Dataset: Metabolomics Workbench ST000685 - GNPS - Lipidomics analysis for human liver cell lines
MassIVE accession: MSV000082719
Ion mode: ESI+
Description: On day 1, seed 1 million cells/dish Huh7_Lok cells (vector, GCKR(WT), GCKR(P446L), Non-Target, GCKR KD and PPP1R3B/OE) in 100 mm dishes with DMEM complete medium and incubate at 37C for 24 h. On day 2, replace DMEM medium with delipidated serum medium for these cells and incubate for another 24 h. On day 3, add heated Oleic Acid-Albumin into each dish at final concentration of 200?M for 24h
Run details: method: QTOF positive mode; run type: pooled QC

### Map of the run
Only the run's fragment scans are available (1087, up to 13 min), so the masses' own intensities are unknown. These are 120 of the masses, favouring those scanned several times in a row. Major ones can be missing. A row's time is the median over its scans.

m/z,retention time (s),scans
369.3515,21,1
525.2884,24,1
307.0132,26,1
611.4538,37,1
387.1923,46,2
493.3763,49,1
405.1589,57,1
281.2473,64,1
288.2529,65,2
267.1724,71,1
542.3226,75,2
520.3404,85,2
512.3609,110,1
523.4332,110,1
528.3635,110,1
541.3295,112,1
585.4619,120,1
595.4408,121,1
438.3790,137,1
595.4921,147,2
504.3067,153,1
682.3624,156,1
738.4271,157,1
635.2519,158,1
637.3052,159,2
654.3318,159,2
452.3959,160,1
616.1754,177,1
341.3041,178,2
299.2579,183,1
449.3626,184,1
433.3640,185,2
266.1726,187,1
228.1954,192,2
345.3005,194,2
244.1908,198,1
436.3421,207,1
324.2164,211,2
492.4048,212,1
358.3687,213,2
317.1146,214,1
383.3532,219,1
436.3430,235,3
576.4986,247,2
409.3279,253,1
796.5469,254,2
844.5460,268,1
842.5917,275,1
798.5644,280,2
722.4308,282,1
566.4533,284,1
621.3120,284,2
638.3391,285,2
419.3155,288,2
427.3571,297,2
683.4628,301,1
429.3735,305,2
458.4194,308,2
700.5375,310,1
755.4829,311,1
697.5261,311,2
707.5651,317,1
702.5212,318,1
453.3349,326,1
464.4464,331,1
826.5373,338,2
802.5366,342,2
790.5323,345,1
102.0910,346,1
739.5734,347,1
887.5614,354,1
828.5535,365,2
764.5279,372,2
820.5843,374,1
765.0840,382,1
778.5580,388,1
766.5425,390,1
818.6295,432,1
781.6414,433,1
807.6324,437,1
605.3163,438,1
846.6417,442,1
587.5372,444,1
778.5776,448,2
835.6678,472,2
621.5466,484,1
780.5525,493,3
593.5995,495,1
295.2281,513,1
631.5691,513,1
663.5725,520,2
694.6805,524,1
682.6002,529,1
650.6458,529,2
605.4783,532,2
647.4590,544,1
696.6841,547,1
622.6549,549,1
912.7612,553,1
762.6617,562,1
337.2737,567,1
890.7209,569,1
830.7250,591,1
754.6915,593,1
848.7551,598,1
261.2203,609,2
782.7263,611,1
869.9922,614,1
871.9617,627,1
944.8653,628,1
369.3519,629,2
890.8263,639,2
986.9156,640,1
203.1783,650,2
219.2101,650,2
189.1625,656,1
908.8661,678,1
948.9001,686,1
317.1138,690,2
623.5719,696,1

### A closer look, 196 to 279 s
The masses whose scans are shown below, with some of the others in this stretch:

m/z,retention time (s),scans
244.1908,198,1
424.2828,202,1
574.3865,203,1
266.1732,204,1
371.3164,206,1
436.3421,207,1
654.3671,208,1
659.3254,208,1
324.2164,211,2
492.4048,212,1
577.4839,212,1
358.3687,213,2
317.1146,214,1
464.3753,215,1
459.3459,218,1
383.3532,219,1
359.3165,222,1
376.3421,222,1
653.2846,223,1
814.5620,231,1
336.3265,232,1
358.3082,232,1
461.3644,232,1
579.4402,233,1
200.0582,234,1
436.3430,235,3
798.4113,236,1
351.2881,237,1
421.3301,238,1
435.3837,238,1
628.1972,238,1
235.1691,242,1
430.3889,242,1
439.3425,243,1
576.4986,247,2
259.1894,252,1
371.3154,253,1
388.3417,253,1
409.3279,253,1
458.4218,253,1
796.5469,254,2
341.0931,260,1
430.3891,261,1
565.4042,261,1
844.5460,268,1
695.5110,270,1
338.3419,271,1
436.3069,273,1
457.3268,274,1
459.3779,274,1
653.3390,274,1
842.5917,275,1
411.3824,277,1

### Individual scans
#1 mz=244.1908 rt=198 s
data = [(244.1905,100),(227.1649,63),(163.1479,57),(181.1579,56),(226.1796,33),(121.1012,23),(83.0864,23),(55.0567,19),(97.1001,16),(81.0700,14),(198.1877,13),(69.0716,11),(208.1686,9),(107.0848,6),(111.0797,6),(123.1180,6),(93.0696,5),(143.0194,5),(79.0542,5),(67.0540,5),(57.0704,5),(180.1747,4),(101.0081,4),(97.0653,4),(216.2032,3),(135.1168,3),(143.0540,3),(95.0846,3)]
Fragment formulas: 227.1649 C13H23O3+, 226.1796 C13H24NO2+, 181.1579 C12H21O+, 163.1479 C12H19+. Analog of Brassylic acid (O=C(O)CCCCCCCCCCCC(=O)O); mass difference -0.9840, +HN -O. That gives C13H25NO3 ([M+H]+). Treat the relationship as a lead only.

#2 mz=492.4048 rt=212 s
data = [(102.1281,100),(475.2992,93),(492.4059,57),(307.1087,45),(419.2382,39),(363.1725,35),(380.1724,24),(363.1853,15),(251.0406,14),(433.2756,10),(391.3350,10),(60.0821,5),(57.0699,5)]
Ion formula probably C30H54NO4+. The call may need more than this one scan.

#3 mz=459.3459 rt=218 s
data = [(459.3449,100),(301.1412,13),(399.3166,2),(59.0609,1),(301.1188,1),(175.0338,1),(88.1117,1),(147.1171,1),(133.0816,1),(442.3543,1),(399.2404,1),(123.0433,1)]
Fragments with one fitting formula: 147.1171 C11H15+, 88.1117 C5H14N+, 59.0609 C2H7N2+.

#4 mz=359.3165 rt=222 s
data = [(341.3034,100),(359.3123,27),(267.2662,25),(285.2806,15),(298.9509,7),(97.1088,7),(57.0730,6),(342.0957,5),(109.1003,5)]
Assigned product ions: 341.3034 C21H41O3+, 267.2662 C18H35O+, 109.1003 C8H13+. Likely the lipid MG 18:0 (C21H42O4, [M+H]+).

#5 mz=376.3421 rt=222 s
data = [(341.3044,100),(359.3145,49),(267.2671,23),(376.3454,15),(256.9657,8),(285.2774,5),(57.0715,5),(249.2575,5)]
Elutes with scan 4, and together they fit one molecule, C21H42O4, as [M+H]+ there and [M+NH4]+ here. That would make the ion C21H46NO4+.

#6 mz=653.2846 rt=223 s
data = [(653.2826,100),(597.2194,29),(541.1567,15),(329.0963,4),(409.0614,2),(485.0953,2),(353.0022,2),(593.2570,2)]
Fragments: 597.2194 C32H32F3N2O6+, 541.1567 C28H24F3N2O6+. Best formula C36H39F3N2O6 as [M+H]+; not identified further.

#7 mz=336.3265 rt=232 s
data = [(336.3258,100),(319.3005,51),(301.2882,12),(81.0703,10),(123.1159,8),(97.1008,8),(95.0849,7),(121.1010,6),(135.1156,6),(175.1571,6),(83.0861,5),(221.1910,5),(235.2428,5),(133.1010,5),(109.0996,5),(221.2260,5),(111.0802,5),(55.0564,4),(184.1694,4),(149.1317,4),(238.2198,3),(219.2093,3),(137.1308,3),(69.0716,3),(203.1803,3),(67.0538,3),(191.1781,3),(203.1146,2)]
Fragment formulas: 319.3005 C22H39O+, 301.2882 C22H37+, 123.1159 C9H15+, 81.0703 C6H9+. The ion is C22H42NO+.

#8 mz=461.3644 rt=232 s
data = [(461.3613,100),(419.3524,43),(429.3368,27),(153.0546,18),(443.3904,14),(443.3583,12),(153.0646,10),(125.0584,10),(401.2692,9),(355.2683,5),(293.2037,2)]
Ion formula probably C29H49O4+. The call may need more than this one scan.

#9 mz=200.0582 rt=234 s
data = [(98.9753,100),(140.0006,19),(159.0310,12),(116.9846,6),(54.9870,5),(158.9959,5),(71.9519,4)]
Probably not a sample metabolite as such: calcium adduct ion, CaC7H14NO3+.

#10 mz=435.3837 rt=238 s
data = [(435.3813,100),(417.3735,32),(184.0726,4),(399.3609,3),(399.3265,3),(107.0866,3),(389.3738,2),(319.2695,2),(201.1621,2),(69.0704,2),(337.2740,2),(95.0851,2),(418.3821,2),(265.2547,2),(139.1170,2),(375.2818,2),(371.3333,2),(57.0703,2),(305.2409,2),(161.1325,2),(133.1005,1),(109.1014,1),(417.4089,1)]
Fragments: 417.3735 C28H49O2+, 399.3609 C28H47O+. The ion is C28H51O3+.

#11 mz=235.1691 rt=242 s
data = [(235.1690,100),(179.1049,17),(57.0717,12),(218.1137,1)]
Likely formula C15H22O2 ([M+H]+, ion C15H23O2+).
Chance of each structure for C15H22O2 [M+H]+: 3,5-Ditert-butyl-4-hydroxybenzaldehyde, CC(C)(C)c1cc(C=O)cc(C(C)(C)C)c1O 44%; 3,5-Di-tert-butylsalicylaldehyde, CC(C)(C)c1cc(C=O)c(O)c(C(C)(C)C)c1 15%; [2,6-di(butan-2-yl)phenyl] formate, CCC(C)c1cccc(C(C)CC)c1OC=O 6%; not listed 35%

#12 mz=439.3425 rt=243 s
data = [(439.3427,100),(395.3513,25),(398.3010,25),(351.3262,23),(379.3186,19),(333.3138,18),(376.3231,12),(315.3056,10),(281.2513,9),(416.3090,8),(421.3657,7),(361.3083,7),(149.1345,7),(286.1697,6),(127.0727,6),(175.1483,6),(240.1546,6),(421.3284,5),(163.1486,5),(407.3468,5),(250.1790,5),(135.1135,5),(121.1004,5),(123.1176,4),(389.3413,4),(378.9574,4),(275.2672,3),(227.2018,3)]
Fragment formulas: 395.3513 C25H47O3+, 379.3186 C24H43O3+, 351.3262 C23H43O2+. Ion formula probably C26H47O5+.

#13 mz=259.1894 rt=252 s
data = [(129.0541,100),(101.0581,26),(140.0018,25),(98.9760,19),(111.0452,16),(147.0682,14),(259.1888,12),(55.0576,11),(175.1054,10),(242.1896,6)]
Likely formula C14H26O4 ([M+H]+, ion C14H27O4+).

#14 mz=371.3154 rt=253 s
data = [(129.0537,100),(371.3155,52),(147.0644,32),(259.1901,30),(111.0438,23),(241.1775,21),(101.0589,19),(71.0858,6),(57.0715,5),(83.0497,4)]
Fragments: 147.0644 C6H11O4+, 129.0537 C6H9O3+. The ion is C22H43O4+. Likely class: Fatty Acyls.

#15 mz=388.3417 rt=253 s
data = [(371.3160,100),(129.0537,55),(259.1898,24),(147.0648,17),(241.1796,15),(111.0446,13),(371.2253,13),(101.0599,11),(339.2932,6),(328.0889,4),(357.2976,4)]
Fragment formulas: 371.3160 C22H43O4+, 129.0537 C6H9O3+. Likely Di(2-ethylhexyl) adipate, CCCCC(CC)COC(=O)CCCCC(=O)OCC(CC)CCCC (C22H42O4, [M+NH4]+). Likely class: Fatty Acyls.
Chance of each structure for C22H42O4 [M+NH4]+: Di(2-ethylhexyl) adipate, CCCCC(CC)COC(=O)CCCCC(=O)OCC(CC)CCCC 84%; Dioctyl adipate, CCCCCCCCOC(=O)CCCCC(=O)OCCCCCCCC 7%; not listed 9%

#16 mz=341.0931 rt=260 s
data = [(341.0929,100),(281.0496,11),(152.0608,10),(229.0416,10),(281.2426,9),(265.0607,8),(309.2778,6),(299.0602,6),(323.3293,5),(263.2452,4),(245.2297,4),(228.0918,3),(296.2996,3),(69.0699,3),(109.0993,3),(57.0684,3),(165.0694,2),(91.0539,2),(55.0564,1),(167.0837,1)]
Fragments with one fitting formula: 91.0539 C7H7+, 69.0699 C5H9+.

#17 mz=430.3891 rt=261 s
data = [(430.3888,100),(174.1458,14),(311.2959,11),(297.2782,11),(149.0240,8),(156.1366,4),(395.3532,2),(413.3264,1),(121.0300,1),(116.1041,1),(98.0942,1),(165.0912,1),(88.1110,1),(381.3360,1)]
The ion is C25H52NO4+. A better scan would help confirm this.

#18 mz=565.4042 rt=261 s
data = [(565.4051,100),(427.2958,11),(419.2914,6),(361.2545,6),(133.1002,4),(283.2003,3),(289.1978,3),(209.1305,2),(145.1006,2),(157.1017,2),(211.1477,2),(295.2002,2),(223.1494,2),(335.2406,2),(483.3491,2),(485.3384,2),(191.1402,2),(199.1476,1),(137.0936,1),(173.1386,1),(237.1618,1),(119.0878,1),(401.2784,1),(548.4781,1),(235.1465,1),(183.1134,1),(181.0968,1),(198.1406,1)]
Assigned ions: 427.2958 C31H39O+, 419.2914 C29H39O2+, 209.1305 C16H17+, 157.1017 C12H13+, 145.1006 C11H13+, 133.1002 C10H13+. Likely formula C40H52O2 ([M+H]+, ion C40H53O2+). Likely class: Prenol lipids.
Chance of each structure for C40H52O2 [M+H]+: Alloxanthin, CC(C#CC1=C(C)CC(O)CC1(C)C)=CC=CC(C)=CC=CC=C(C)C=CC=C(C)C#CC1=C(C)CC(O)CC1(C)C 20%; Canthaxanthin (Euglenanone), CC(C=CC=C(C)C=CC1=C(C)C(=O)CCC1(C)C)=CC=CC=C(C)C=CC=C(C)C=CC1=C(C)C(=O)CCC1(C)C 12%; CC(C=CC=C(C)C=CC1=C(C)C(=O)CCC1(C)C)=CC=CC=C(C)C=CC=C(C)C=CC1=C(C)CCC(=O)C1(C)C 4%; not listed 64%

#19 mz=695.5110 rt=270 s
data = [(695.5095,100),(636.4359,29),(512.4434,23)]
Lipid SM 32:2;O2 (C37H73N2O6P, [M+Na]+); chains and positions are not fixed.

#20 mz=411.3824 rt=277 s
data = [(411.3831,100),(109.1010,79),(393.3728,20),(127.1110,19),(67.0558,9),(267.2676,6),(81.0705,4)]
Assigned ions: 393.3728 C26H49O2+, 127.1110 C8H15O+, 109.1010 C8H13+. The ion is C26H51O3+.

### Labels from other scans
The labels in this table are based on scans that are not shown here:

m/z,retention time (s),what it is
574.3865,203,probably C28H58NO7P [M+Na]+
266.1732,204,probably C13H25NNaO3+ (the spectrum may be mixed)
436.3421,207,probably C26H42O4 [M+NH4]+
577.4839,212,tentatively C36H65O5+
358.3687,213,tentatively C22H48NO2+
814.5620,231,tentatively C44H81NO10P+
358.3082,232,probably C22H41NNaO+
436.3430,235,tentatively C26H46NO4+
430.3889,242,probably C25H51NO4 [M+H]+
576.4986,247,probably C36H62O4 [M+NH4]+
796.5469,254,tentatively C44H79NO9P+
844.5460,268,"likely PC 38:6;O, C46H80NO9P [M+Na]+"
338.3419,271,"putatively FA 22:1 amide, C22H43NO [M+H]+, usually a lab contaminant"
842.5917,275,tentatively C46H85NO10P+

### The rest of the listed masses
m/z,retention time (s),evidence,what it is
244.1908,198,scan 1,probably C13H25NO3 [M+H]+
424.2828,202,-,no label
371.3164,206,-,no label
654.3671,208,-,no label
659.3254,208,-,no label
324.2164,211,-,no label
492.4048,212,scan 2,tentatively C30H54NO4+
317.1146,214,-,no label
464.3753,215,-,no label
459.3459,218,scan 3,no label
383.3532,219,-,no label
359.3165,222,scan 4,"likely MG 18:0, C21H42O4 [M+H]+"
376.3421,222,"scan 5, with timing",probably [M+NH4]+ of the molecule that gives 359.3165 (likely MG 18:0)
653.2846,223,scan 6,probably C36H39F3N2O6 [M+H]+
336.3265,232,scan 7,C22H42NO+
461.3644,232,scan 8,tentatively C29H49O4+
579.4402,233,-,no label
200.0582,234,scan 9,probably a calcium adduct ion
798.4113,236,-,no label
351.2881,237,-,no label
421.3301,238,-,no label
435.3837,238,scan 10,C28H51O3+
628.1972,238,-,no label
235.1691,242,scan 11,probably C15H22O2 [M+H]+
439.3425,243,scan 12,tentatively C26H47O5+
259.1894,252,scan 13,probably C14H26O4 [M+H]+
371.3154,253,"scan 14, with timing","probably [M+H]+ of the molecule that gives 388.3417 (likely Di(2-ethylhexyl) adipate), usually a lab contaminant"
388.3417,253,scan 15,"likely Di(2-ethylhexyl) adipate, C22H42O4 [M+NH4]+, usually a lab contaminant"
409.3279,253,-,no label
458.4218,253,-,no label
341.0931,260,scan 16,no label
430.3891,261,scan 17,probably C25H52NO4+
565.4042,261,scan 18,probably C40H52O2 [M+H]+
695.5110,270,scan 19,"SM 32:2;O2, C37H73N2O6P [M+Na]+"
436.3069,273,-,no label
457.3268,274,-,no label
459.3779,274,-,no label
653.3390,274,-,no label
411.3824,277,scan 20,C26H51O3+

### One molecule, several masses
- At 222 s, 2 masses probably come from one molecule, likely MG 18:0 (C21H42O4): 359.3165 [M+H]+ and 376.3421 [M+NH4]+.
- At 253 s, 2 masses probably come from one molecule, likely Di(2-ethylhexyl) adipate (C22H42O4), usually a lab contaminant: 388.3417 [M+NH4]+ and 371.3154 [M+H]+.